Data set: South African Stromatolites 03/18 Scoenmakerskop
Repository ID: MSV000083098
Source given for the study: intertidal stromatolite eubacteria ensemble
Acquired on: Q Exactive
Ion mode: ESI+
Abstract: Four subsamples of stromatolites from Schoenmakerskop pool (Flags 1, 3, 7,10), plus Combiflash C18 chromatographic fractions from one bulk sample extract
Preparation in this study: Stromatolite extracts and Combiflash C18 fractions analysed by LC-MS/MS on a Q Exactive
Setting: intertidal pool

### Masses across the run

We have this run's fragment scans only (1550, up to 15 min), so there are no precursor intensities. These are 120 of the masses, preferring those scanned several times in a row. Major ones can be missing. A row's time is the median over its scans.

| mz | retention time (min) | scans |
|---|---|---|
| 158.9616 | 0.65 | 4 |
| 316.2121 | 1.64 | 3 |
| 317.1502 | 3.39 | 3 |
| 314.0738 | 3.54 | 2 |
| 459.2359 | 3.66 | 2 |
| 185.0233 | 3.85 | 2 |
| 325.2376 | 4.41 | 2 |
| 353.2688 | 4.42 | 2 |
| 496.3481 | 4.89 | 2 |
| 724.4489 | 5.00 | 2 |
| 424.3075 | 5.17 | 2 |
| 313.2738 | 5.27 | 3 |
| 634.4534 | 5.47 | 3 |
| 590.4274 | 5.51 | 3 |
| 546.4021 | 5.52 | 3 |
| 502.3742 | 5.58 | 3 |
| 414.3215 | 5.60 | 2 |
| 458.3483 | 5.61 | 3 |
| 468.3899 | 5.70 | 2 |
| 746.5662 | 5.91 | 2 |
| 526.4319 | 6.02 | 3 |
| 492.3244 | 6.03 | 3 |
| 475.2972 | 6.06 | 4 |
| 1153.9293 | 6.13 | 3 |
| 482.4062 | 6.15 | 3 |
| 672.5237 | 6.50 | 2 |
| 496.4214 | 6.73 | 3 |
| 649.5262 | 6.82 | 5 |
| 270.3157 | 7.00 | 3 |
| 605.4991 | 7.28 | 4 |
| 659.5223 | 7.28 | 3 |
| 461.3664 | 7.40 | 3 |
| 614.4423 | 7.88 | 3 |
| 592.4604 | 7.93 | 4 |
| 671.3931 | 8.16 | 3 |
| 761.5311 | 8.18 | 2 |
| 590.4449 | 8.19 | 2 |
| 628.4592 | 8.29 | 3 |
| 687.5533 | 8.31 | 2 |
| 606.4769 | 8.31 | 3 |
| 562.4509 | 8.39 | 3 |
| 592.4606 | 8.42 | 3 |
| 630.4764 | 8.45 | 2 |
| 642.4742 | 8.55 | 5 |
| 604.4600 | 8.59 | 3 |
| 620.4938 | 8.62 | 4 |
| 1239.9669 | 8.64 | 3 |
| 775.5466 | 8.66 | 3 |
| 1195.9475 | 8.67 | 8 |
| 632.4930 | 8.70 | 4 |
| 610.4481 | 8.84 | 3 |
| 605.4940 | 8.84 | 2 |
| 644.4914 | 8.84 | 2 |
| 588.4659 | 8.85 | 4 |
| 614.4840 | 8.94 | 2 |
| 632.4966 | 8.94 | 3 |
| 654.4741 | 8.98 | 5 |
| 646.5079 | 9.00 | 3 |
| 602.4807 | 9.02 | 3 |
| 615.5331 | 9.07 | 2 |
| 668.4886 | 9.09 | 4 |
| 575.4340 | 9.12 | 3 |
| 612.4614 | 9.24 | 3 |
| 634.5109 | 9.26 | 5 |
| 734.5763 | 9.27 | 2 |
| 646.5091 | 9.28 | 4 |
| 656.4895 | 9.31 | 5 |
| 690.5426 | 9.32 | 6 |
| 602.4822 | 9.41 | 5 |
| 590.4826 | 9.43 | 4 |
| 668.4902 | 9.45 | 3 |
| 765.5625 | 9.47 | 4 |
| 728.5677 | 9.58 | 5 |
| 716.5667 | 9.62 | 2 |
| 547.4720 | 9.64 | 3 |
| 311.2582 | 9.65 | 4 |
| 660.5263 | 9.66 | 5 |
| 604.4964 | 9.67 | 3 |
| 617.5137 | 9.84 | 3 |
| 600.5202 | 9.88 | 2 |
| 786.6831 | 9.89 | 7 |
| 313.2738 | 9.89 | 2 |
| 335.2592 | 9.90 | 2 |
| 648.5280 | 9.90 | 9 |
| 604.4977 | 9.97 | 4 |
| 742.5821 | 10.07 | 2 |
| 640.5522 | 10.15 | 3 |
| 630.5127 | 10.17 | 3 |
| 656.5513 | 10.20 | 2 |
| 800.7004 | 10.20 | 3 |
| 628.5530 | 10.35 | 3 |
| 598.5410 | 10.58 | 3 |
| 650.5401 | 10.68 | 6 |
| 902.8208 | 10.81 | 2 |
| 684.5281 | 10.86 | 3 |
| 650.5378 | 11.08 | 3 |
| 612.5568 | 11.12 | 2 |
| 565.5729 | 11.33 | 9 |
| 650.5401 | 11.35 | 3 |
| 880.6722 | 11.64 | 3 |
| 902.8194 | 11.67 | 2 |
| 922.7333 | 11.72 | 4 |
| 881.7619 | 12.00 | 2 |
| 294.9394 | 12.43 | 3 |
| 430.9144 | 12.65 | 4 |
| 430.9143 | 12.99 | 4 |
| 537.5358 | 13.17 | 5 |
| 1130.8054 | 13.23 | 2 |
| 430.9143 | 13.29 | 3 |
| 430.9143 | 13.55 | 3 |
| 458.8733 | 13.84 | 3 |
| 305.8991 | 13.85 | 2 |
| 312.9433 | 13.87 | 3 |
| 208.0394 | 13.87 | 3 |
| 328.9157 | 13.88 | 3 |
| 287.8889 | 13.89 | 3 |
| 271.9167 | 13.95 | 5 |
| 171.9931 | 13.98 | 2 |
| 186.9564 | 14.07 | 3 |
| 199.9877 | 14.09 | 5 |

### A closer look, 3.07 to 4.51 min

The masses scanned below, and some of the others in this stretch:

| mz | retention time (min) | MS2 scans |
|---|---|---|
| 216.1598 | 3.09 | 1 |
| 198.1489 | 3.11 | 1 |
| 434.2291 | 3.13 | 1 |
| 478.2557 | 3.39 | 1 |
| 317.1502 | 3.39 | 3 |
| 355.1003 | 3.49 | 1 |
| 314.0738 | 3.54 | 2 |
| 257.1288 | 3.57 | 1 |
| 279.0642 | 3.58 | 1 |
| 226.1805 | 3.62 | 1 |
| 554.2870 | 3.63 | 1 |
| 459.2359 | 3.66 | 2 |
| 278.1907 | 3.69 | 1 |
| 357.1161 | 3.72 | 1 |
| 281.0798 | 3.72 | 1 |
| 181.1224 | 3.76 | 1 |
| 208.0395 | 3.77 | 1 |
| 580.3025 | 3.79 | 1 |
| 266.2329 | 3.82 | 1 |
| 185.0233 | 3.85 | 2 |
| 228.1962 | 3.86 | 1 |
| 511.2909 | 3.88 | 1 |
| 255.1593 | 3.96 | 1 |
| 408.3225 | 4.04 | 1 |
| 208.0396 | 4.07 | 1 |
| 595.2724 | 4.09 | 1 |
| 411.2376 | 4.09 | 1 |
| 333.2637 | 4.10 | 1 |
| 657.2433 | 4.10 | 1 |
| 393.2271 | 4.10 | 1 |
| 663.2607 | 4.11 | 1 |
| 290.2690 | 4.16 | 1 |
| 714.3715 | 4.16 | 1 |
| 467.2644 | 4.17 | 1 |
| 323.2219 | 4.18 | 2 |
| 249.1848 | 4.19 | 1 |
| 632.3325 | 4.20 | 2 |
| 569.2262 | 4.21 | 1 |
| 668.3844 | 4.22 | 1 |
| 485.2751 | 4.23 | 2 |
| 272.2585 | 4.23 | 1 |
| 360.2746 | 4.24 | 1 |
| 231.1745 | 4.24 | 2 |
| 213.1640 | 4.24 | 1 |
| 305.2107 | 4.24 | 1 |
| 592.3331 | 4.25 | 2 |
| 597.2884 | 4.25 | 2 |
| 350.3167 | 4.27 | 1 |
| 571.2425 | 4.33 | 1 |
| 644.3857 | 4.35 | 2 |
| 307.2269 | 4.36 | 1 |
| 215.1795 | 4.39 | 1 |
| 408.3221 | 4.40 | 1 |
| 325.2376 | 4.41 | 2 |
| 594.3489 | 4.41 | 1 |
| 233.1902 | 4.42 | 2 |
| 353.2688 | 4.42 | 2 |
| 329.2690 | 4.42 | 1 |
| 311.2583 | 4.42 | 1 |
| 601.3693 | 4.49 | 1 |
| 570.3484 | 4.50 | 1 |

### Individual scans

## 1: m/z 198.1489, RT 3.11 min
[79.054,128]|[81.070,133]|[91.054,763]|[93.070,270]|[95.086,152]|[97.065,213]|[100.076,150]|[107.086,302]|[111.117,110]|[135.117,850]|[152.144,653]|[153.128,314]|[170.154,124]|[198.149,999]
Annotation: Composition C11H20NO2+; not identified further.
Peak assignments: m/z 79.054 C6H7+; m/z 81.070 C6H9+; m/z 91.054 C7H7+; m/z 93.070 C7H9+; m/z 95.086 C7H11+; m/z 97.065 C6H9O+; m/z 100.076 C5H10NO+ (C6H10O lost); m/z 107.086 C8H11+ (C3H9NO2 lost); m/z 111.117 C8H15+ (C3H5NO2 lost); m/z 135.117 C10H15+ (CH5NO2 lost); m/z 152.144 C10H18N+ (CH2O2 lost); m/z 153.128 C10H17O+ (CH3NO lost); m/z 170.154 C10H20NO+ (CO lost); m/z 198.149 precursor

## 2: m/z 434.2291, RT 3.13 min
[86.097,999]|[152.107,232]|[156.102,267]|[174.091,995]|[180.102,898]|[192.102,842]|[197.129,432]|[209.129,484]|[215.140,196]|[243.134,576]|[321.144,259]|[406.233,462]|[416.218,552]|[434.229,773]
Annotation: Ion C22H32N3O6+, likely [M+H]+ of C22H31N3O6; structure open.
Peak assignments: m/z 86.097 C5H12N+; m/z 152.107 C9H14NO+; m/z 156.102 C8H14NO2+; m/z 174.091 C11H12NO+; m/z 180.102 C10H14NO2+; m/z 192.102 C11H14NO2+; m/z 197.129 C10H17N2O2+; m/z 209.129 C11H17N2O2+; m/z 215.140 C10H19N2O3+; m/z 243.134 C11H19N2O4+; m/z 321.144 C16H21N2O5+; m/z 406.233 C21H32N3O5+ (CO lost); m/z 416.218 C22H30N3O5+ (H2O lost); m/z 434.229 precursor

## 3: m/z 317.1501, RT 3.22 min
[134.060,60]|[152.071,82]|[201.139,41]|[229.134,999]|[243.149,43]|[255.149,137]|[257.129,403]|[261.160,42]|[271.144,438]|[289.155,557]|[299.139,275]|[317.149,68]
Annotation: Ion C17H21N2O4+, likely [M+H]+ of C17H20N2O4; structure open. Class: Tetrapyrroles and derivatives.
Peak assignments: m/z 134.060 C8H8NO+; m/z 152.071 C8H10NO2+; m/z 201.139 C13H17N2+; m/z 229.134 C14H17N2O+ (C3H4O3 lost); m/z 243.149 C15H19N2O+ (C2H2O3 lost); m/z 255.149 C16H19N2O+ (CH2O3 lost); m/z 257.129 C15H17N2O2+ (C2H4O2 lost); m/z 261.160 C15H21N2O2+ (C2O2 lost); m/z 271.144 C16H19N2O2+ (CH2O2 lost); m/z 289.155 C16H21N2O3+ (CO lost); m/z 299.139 C17H19N2O3+ (H2O lost); m/z 317.149 precursor
Ranked candidates for C17H20N2O4 [M+H]+: 0.11 CCC1=C(C)C(=O)NC1=Cc1[nH]c(C=O)c(CCC(=O)O)c1C (in silico); 0.05 CCC1=C(C)C(=Cc2[nH]c(C=O)c(CCC(=O)O)c2C)NC1=O (in silico); 0.84 not listed

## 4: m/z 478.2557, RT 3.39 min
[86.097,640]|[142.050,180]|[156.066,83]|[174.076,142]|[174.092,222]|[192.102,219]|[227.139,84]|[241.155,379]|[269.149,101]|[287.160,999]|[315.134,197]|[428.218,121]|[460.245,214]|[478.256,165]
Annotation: Ion C24H36N3O7+, likely [M+H]+ of C24H35N3O7; structure open.
Peak assignments: m/z 86.097 C5H12N+; m/z 142.050 C6H8NO3+; m/z 156.066 C7H10NO3+; m/z 174.076 C7H12NO4+; m/z 174.092 C11H12NO+; m/z 192.102 C11H14NO2+; m/z 227.139 C11H19N2O3+; m/z 241.155 C12H21N2O3+; m/z 269.149 C13H21N2O4+; m/z 287.160 C13H23N2O5+; m/z 315.134 C17H19N2O4+; m/z 428.218 C23H30N3O5+; m/z 460.245 C24H34N3O6+ (H2O lost); m/z 478.256 precursor

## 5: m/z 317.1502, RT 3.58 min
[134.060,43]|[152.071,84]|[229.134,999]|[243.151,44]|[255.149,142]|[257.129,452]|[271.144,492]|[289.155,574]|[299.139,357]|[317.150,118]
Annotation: Ion C17H21N2O4+, likely [M+H]+ of C17H20N2O4; structure open.
Peak assignments: m/z 134.060 C8H8NO+; m/z 152.071 C8H10NO2+; m/z 229.134 C14H17N2O+ (C3H4O3 lost); m/z 255.149 C16H19N2O+ (CH2O3 lost); m/z 257.129 C15H17N2O2+ (C2H4O2 lost); m/z 271.144 C16H19N2O2+ (CH2O2 lost); m/z 289.155 C16H21N2O3+ (CO lost); m/z 299.139 C17H19N2O3+ (H2O lost); m/z 317.150 precursor
Ranked candidates for C17H20N2O4 [M+H]+: 0.11 CCC1=C(C)C(=O)NC1=Cc1[nH]c(C=O)c(CCC(=O)O)c1C (in silico); 0.05 CCC1=C(C)C(=Cc2[nH]c(C=O)c(CCC(=O)O)c2C)NC1=O (in silico); 0.84 not listed

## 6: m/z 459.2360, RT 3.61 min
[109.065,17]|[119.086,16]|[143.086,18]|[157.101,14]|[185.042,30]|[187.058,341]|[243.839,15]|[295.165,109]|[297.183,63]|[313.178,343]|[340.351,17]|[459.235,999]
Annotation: Ion C24H36NaO7+, likely [M+Na]+ of C24H36O7; structure open.
Peak assignments: m/z 109.065 C7H9O+; m/z 119.086 C9H11+; m/z 143.086 C11H11+; m/z 157.101 C12H13+; m/z 185.042 C6H10NaO5+; m/z 187.058 C6H12NaO5+; m/z 297.183 C18H26NaO2+; m/z 313.178 C18H26NaO3+; m/z 459.235 precursor

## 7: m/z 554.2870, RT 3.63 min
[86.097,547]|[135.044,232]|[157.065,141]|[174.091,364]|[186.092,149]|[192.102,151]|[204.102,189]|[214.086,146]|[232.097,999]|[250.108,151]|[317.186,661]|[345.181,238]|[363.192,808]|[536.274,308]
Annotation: Ion C30H40N3O7+, likely [M+H]+ of C30H39N3O7; structure open.
Peak assignments: m/z 86.097 C5H12N+; m/z 135.044 C8H7O2+; m/z 157.065 C11H9O+; m/z 174.091 C11H12NO+; m/z 186.092 C12H12NO+; m/z 192.102 C11H14NO2+; m/z 204.102 C12H14NO2+; m/z 214.086 C13H12NO2+; m/z 232.097 C13H14NO3+; m/z 250.108 C13H16NO4+; m/z 317.186 C18H25N2O3+; m/z 345.181 C19H25N2O4+; m/z 363.192 C19H27N2O5+; m/z 536.274 C30H38N3O6+ (H2O lost)

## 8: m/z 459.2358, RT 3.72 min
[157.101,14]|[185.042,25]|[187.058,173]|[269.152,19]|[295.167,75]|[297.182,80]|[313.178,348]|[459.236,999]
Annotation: Ion C24H36NaO7+, likely [M+Na]+ of C24H36O7; structure open.
Peak assignments: m/z 157.101 C12H13+; m/z 185.042 C6H10NaO5+; m/z 187.058 C6H12NaO5+; m/z 269.152 C16H22NaO2+; m/z 295.167 C18H24NaO2+; m/z 297.182 C18H26NaO2+; m/z 313.178 C18H26NaO3+; m/z 459.236 precursor

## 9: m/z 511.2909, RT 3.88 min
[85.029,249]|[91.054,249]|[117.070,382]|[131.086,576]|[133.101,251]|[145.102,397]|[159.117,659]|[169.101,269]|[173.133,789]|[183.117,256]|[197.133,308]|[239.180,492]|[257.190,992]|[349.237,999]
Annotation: Tentatively the lipid MGMG 18:5 (C27H42O9, [M+H]+).
Peak assignments: m/z 85.029 C4H5O2+; m/z 91.054 C7H7+; m/z 117.070 C9H9+; m/z 131.086 C10H11+; m/z 133.101 C10H13+; m/z 145.102 C11H13+; m/z 159.117 C12H15+; m/z 169.101 C13H13+; m/z 173.133 C13H17+; m/z 183.117 C14H15+; m/z 197.133 C15H17+; m/z 239.180 C18H23+; m/z 257.190 C18H25O+; m/z 349.237 C21H33O4+

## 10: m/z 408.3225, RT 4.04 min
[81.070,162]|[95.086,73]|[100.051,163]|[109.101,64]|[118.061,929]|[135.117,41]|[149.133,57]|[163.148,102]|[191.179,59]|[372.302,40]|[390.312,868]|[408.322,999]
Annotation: Ion C23H42N3O3+, likely [M+H]+ of C23H41N3O3; structure open.
Peak assignments: m/z 81.070 C6H9+; m/z 95.086 C7H11+; m/z 100.051 C3H6N3O+; m/z 109.101 C8H13+; m/z 118.061 C3H8N3O2+; m/z 135.117 C10H15+; m/z 149.133 C11H17+; m/z 163.148 C12H19+; m/z 191.179 C14H23+; m/z 372.302 C23H38N3O+ (2 H2O lost); m/z 390.312 C23H40N3O2+ (H2O lost); m/z 408.322 precursor

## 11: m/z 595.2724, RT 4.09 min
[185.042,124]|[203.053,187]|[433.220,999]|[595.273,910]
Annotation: Ion C28H44NaO12+, likely [M+Na]+ of C28H44O12; structure open.
Peak assignments: m/z 185.042 C6H10NaO5+; m/z 203.053 C6H12NaO6+; m/z 433.220 C22H34NaO7+; m/z 595.273 precursor

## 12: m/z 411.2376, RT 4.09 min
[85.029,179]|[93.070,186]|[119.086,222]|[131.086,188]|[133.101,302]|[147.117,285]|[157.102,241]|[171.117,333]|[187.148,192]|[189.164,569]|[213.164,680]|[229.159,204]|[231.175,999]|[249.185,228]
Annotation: Composition C22H35O7+; not identified further.
Peak assignments: m/z 85.029 C4H5O2+; m/z 93.070 C7H9+; m/z 119.086 C9H11+; m/z 131.086 C10H11+; m/z 133.101 C10H13+; m/z 147.117 C11H15+; m/z 157.102 C12H13+; m/z 171.117 C13H15+; m/z 187.148 C14H19+; m/z 189.164 C14H21+; m/z 213.164 C16H21+; m/z 229.159 C16H21O+; m/z 231.175 C16H23O+; m/z 249.185 C16H25O2+

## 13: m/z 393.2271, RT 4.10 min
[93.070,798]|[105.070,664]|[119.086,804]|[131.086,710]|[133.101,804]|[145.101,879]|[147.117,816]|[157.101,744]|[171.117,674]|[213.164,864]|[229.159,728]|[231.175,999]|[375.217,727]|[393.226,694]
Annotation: Composition C22H33O6+; not identified further.
Peak assignments: m/z 93.070 C7H9+; m/z 105.070 C8H9+; m/z 119.086 C9H11+; m/z 131.086 C10H11+; m/z 133.101 C10H13+; m/z 145.101 C11H13+; m/z 147.117 C11H15+; m/z 157.101 C12H13+; m/z 171.117 C13H15+; m/z 213.164 C16H21+; m/z 229.159 C16H21O+; m/z 231.175 C16H23O+; m/z 375.217 C22H31O5+ (H2O lost); m/z 393.226 precursor

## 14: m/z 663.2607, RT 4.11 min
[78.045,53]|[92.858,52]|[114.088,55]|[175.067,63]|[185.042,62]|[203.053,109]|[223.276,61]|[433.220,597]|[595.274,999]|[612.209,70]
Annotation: Ranked ion formulas (unconfirmed): C24H49NaO17P+, score 0.56. Top candidate: [M+Na]+ of C24H49O17P. Under C24H49NaO17P+: peaks explained: 595.274 C23H48O15P+, 203.053 C6H12NaO6+, 185.042 C6H10NaO5+. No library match.

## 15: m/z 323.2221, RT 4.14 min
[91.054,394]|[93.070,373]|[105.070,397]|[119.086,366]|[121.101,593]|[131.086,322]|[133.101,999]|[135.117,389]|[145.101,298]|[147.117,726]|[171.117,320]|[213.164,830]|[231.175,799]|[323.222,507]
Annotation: Level 3: related to the [M+H]+ ion of Dihydrotestosterone, CC12CCC3C(CCC4CC(=O)CCC43C)C1CCC2O, with +O2 (+31.9898 Da). Likely C19H30O4, observed as [M+H]+. Treat the relationship as a lead only.
Peak assignments: m/z 91.054 C7H7+; m/z 93.070 C7H9+; m/z 105.070 C8H9+; m/z 119.086 C9H11+; m/z 131.086 C10H11+; m/z 133.101 C10H13+; m/z 135.117 C10H15+; m/z 145.101 C11H13+; m/z 147.117 C11H15+; m/z 171.117 C13H15+; m/z 213.164 C16H21+; m/z 323.222 precursor

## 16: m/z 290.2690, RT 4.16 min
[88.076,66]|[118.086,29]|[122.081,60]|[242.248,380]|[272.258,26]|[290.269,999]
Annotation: Ion C16H36NO3+, likely [M+H]+ of C16H35NO3; structure open.
Peak assignments: m/z 88.076 C4H10NO+; m/z 118.086 C5H12NO2+; m/z 122.081 C4H12NO3+; m/z 242.248 C15H32NO+ (CH4O2 lost); m/z 272.258 C16H34NO2+ (H2O lost); m/z 290.269 precursor

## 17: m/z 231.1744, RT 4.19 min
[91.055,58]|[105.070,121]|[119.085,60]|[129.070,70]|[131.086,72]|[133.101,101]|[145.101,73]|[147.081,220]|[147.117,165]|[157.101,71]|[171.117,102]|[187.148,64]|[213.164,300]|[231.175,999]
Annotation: Composition C16H23O+; not identified further.
Peak assignments: m/z 91.055 C7H7+; m/z 105.070 C8H9+; m/z 119.085 C9H11+; m/z 129.070 C10H9+; m/z 131.086 C10H11+; m/z 133.101 C10H13+ (C6H10O lost); m/z 145.101 C11H13+ (C5H10O lost); m/z 147.081 C10H11O+ (C6H12 lost); m/z 147.117 C11H15+ (C5H8O lost); m/z 157.101 C12H13+ (C4H10O lost); m/z 171.117 C13H15+ (C3H8O lost); m/z 187.148 C14H19+ (C2H4O lost); m/z 213.164 C16H21+ (H2O lost); m/z 231.175 precursor

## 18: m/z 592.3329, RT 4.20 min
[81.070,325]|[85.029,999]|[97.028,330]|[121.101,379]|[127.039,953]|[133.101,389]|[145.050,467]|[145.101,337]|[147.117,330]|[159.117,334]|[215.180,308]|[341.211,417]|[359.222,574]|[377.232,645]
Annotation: Ion C28H50NO12+, likely [M+NH4]+ of C28H46O12; structure open.
Peak assignments: m/z 81.070 C6H9+; m/z 85.029 C4H5O2+; m/z 97.028 C5H5O2+; m/z 127.039 C6H7O3+; m/z 133.101 C10H13+; m/z 145.050 C6H9O4+; m/z 145.101 C11H13+; m/z 147.117 C11H15+; m/z 159.117 C12H15+; m/z 215.180 C16H23+

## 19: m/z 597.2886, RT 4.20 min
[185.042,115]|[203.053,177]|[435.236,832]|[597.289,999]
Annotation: Appears at about the same time as scan 18, and together they fit one molecule, C28H46O12, as [M+NH4]+ there and [M+Na]+ here. That would make the ion C28H46NaO12+.
Peak assignments: m/z 185.042 C6H10NaO5+; m/z 203.053 C6H12NaO6+; m/z 435.236 C22H36NaO7+; m/z 597.289 precursor

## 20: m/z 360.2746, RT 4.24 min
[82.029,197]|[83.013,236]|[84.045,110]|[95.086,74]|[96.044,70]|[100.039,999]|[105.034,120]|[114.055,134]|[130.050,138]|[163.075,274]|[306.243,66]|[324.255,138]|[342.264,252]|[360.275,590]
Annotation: Composition C19H38NO5+; not identified further.
Peak assignments: m/z 82.029 C4H4NO+; m/z 83.013 C4H3O2+; m/z 84.045 C4H6NO+; m/z 95.086 C7H11+; m/z 96.044 C5H6NO+; m/z 100.039 C4H6NO2+; m/z 105.034 C7H5O+; m/z 114.055 C5H8NO2+; m/z 130.050 C5H8NO3+; m/z 163.075 C10H11O2+; m/z 306.243 C19H32NO2+ (3 H2O lost); m/z 324.255 C19H34NO3+ (2 H2O lost); m/z 342.264 C19H36NO4+ (H2O lost); m/z 360.275 precursor

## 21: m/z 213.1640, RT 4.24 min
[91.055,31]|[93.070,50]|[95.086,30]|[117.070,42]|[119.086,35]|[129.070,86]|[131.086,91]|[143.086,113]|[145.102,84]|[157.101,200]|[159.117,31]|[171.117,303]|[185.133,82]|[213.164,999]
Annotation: Composition C16H21+; not identified further.
Peak assignments: m/z 91.055 C7H7+; m/z 93.070 C7H9+; m/z 95.086 C7H11+; m/z 117.070 C9H9+ (C7H12 lost); m/z 119.086 C9H11+ (C7H10 lost); m/z 129.070 C10H9+ (C6H12 lost); m/z 131.086 C10H11+ (C6H10 lost); m/z 143.086 C11H11+ (C5H10 lost); m/z 145.102 C11H13+ (C5H8 lost); m/z 157.101 C12H13+ (C4H8 lost); m/z 159.117 C12H15+ (C4H6 lost); m/z 171.117 C13H15+ (C3H6 lost); m/z 185.133 C14H17+ (C2H4 lost); m/z 213.164 precursor

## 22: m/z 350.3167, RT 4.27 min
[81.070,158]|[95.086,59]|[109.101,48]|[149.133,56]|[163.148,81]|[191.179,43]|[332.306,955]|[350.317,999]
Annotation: Ion C21H40N3O+, likely [M+H]+ of C21H39N3O; structure open.
Peak assignments: m/z 81.070 C6H9+; m/z 95.086 C7H11+; m/z 109.101 C8H13+; m/z 149.133 C11H17+; m/z 163.148 C12H19+; m/z 191.179 C14H23+; m/z 332.306 C21H38N3+ (H2O lost); m/z 350.317 precursor

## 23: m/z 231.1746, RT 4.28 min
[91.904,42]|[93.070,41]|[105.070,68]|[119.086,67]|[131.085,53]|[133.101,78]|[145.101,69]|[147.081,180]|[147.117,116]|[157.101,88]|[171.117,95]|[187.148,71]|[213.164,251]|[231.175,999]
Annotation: Composition C16H23O+; not identified further.
Peak assignments: m/z 93.070 C7H9+; m/z 105.070 C8H9+; m/z 119.086 C9H11+; m/z 131.085 C10H11+; m/z 133.101 C10H13+ (C6H10O lost); m/z 145.101 C11H13+ (C5H10O lost); m/z 147.081 C10H11O+ (C6H12 lost); m/z 147.117 C11H15+ (C5H8O lost); m/z 157.101 C12H13+ (C4H10O lost); m/z 171.117 C13H15+ (C3H8O lost); m/z 187.148 C14H19+ (C2H4O lost); m/z 213.164 C16H21+ (H2O lost); m/z 231.175 precursor

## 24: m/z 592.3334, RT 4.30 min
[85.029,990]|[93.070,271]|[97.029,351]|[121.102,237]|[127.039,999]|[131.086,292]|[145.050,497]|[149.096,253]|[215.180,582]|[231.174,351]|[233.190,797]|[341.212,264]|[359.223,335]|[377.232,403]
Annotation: Composition C28H50NO12+; not identified further.
Peak assignments: m/z 85.029 C4H5O2+; m/z 93.070 C7H9+; m/z 97.029 C5H5O2+; m/z 127.039 C6H7O3+; m/z 131.086 C10H11+; m/z 145.050 C6H9O4+; m/z 149.096 C10H13O+; m/z 215.180 C16H23+; m/z 231.174 C16H23O+; m/z 233.190 C16H25O+

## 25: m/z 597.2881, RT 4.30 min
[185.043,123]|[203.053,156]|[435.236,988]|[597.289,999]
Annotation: Appears at about the same time as scan 18, and together they fit one molecule, C28H46O12, as [M+NH4]+ there and [M+Na]+ here. So this ion is probably C28H46NaO12+.
Peak assignments: m/z 185.043 C6H10NaO5+; m/z 203.053 C6H12NaO6+; m/z 435.236 C22H36NaO7+; m/z 597.289 precursor

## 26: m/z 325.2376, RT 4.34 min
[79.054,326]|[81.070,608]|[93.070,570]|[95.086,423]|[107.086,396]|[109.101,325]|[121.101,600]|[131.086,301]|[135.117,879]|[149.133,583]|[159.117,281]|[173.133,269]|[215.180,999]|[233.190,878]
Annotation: Composition C19H33O4+; not identified further.
Peak assignments: m/z 79.054 C6H7+; m/z 81.070 C6H9+; m/z 93.070 C7H9+; m/z 95.086 C7H11+; m/z 107.086 C8H11+; m/z 109.101 C8H13+; m/z 131.086 C10H11+; m/z 135.117 C10H15+; m/z 149.133 C11H17+; m/z 159.117 C12H15+; m/z 173.133 C13H17+; m/z 215.180 C16H23+; m/z 233.190 C16H25O+ (C3H8O3 lost)

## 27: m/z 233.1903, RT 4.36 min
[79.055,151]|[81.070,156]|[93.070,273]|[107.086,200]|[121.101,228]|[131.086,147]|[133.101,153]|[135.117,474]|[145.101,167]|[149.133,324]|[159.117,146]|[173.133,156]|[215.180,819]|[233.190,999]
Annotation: Composition C16H25O+; not identified further. Possibly formed in the source.
Peak assignments: m/z 79.055 C6H7+; m/z 81.070 C6H9+; m/z 93.070 C7H9+; m/z 107.086 C8H11+; m/z 131.086 C10H11+; m/z 133.101 C10H13+; m/z 135.117 C10H15+ (C6H10O lost); m/z 145.101 C11H13+ (C5H12O lost); m/z 149.133 C11H17+ (C5H8O lost); m/z 159.117 C12H15+ (C4H10O lost); m/z 173.133 C13H17+ (C3H8O lost); m/z 215.180 C16H23+ (H2O lost); m/z 233.190 precursor

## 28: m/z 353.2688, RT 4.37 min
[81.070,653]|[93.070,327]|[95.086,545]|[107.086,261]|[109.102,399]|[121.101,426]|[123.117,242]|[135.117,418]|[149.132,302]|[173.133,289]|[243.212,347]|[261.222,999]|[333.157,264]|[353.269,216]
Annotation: Composition C21H37O4+; not identified further. Class: Fatty Acyls.
Peak assignments: m/z 81.070 C6H9+; m/z 93.070 C7H9+; m/z 95.086 C7H11+; m/z 107.086 C8H11+; m/z 109.102 C8H13+; m/z 135.117 C10H15+; m/z 149.132 C11H17+; m/z 173.133 C13H17+; m/z 243.212 C18H27+; m/z 261.222 C18H29O+ (C3H8O3 lost); m/z 353.269 precursor

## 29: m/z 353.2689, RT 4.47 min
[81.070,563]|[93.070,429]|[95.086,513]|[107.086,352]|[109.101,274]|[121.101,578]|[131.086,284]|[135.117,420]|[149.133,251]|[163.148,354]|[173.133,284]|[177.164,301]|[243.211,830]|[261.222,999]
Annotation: Composition C21H37O4+; not identified further.
Peak assignments: m/z 81.070 C6H9+; m/z 93.070 C7H9+; m/z 95.086 C7H11+; m/z 107.086 C8H11+; m/z 109.101 C8H13+; m/z 131.086 C10H11+; m/z 135.117 C10H15+; m/z 149.133 C11H17+; m/z 163.148 C12H19+; m/z 173.133 C13H17+; m/z 177.164 C13H21+; m/z 243.211 C18H27+; m/z 261.222 C18H29O+ (C3H8O3 lost)

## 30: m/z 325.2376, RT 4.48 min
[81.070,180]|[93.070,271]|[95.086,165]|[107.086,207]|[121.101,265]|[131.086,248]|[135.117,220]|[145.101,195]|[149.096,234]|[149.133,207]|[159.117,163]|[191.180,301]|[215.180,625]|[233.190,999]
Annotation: Composition C19H33O4+; not identified further.
Peak assignments: m/z 81.070 C6H9+; m/z 93.070 C7H9+; m/z 95.086 C7H11+; m/z 107.086 C8H11+; m/z 131.086 C10H11+; m/z 135.117 C10H15+; m/z 145.101 C11H13+; m/z 149.096 C10H13O+; m/z 149.133 C11H17+; m/z 159.117 C12H15+; m/z 191.180 C14H23+; m/z 215.180 C16H23+; m/z 233.190 C16H25O+ (C3H8O3 lost)

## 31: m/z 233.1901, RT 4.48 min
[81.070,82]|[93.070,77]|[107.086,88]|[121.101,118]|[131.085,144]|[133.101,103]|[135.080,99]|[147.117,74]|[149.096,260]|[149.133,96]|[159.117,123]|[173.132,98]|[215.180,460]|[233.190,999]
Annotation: Composition C16H25O+; not identified further. Possibly formed in the source.
Peak assignments: m/z 81.070 C6H9+; m/z 93.070 C7H9+; m/z 107.086 C8H11+; m/z 131.085 C10H11+; m/z 133.101 C10H13+; m/z 135.080 C9H11O+ (C7H14 lost); m/z 147.117 C11H15+ (C5H10O lost); m/z 149.096 C10H13O+ (C6H12 lost); m/z 149.133 C11H17+ (C5H8O lost); m/z 159.117 C12H15+ (C4H10O lost); m/z 173.132 C13H17+ (C3H8O lost); m/z 215.180 C16H23+ (H2O lost); m/z 233.190 precursor

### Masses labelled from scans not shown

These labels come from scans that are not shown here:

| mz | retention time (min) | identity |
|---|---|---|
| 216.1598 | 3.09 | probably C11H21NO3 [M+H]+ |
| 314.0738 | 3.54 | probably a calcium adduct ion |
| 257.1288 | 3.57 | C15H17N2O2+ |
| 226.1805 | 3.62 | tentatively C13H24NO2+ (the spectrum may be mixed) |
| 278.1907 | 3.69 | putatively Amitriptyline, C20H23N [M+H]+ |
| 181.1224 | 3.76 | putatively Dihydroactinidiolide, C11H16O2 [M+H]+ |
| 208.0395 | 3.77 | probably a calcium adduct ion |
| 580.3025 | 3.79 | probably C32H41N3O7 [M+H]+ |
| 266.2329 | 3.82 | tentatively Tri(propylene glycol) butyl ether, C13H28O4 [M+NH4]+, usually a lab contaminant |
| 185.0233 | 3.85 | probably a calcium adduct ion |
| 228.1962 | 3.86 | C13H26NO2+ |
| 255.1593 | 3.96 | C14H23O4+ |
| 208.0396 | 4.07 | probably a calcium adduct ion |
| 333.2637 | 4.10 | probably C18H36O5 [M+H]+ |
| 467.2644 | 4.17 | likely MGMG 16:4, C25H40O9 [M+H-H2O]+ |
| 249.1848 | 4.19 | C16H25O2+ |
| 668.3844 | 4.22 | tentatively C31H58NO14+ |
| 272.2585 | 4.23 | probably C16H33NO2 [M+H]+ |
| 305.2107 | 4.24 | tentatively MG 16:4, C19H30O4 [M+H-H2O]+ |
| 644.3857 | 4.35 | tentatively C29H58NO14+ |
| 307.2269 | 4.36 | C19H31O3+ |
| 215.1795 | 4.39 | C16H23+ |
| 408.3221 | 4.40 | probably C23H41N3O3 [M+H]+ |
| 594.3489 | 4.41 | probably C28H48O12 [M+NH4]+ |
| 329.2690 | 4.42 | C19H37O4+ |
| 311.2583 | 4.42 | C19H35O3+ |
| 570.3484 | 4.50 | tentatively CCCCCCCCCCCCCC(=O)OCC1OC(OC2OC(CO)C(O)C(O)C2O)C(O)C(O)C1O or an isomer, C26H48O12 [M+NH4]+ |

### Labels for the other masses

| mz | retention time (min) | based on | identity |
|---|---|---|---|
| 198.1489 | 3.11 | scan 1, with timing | probably [M+H-H2O]+ of the molecule that gives 216.1598 (C11H21NO3) |
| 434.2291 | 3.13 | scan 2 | probably C22H31N3O6 [M+H]+ |
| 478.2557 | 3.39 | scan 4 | probably C24H35N3O7 [M+H]+ |
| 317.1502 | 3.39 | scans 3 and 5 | probably C17H20N2O4 [M+H]+ |
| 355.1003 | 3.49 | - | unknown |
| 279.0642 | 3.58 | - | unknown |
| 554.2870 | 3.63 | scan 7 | probably C30H39N3O7 [M+H]+ |
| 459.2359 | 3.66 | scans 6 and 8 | probably C24H36O7 [M+Na]+ |
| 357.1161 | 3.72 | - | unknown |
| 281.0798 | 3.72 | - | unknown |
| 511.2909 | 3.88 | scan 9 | tentatively MGMG 18:5, C27H42O9 [M+H]+ |
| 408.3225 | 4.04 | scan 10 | probably C23H41N3O3 [M+H]+ |
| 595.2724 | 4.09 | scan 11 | probably C28H44O12 [M+Na]+ |
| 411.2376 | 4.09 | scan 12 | C22H35O7+ |
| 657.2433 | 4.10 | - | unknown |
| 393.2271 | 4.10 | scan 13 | C22H33O6+ |
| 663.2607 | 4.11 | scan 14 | unknown |
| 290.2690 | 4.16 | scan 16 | probably C16H35NO3 [M+H]+ |
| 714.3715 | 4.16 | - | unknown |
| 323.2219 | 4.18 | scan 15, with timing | probably [M+H]+ of the molecule that gives 305.2107 (tentatively MG 16:4) |
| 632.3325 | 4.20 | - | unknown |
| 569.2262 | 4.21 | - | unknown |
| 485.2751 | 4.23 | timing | probably [M+H]+ of the molecule that gives 467.2644 (likely MGMG 16:4) |
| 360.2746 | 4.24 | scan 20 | C19H38NO5+ |
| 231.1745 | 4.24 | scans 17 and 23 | C16H23O+ |
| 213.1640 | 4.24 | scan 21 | C16H21+ |
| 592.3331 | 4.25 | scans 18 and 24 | probably C28H46O12 [M+NH4]+ |
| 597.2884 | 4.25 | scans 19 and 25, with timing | probably [M+Na]+ of the molecule that gives 592.3331 (C28H46O12) |
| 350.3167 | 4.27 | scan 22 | probably C21H39N3O [M+H]+ |
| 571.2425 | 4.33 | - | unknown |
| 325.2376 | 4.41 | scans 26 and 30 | C19H33O4+ |
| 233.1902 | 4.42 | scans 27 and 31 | C16H25O+ |
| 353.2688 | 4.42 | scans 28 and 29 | C21H37O4+ |
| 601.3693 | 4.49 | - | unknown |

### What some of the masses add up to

- At 3.09 min, 2 masses probably come from one molecule, C11H21NO3: 216.1598 [M+H]+ and 198.1489 [M+H-H2O]+.
- At 4.17 min, 2 masses probably come from one molecule, likely MGMG 16:4 (C25H40O9): 467.2644 [M+H-H2O]+ and 485.2751 [M+H]+.
- At 4.24 min, 2 masses probably come from one molecule, tentatively MG 16:4 (C19H30O4): 305.2107 [M+H-H2O]+ and 323.2219 [M+H]+.
- At 4.25 min, 2 masses probably come from one molecule, C28H46O12: 592.3331 [M+NH4]+ and 597.2884 [M+Na]+.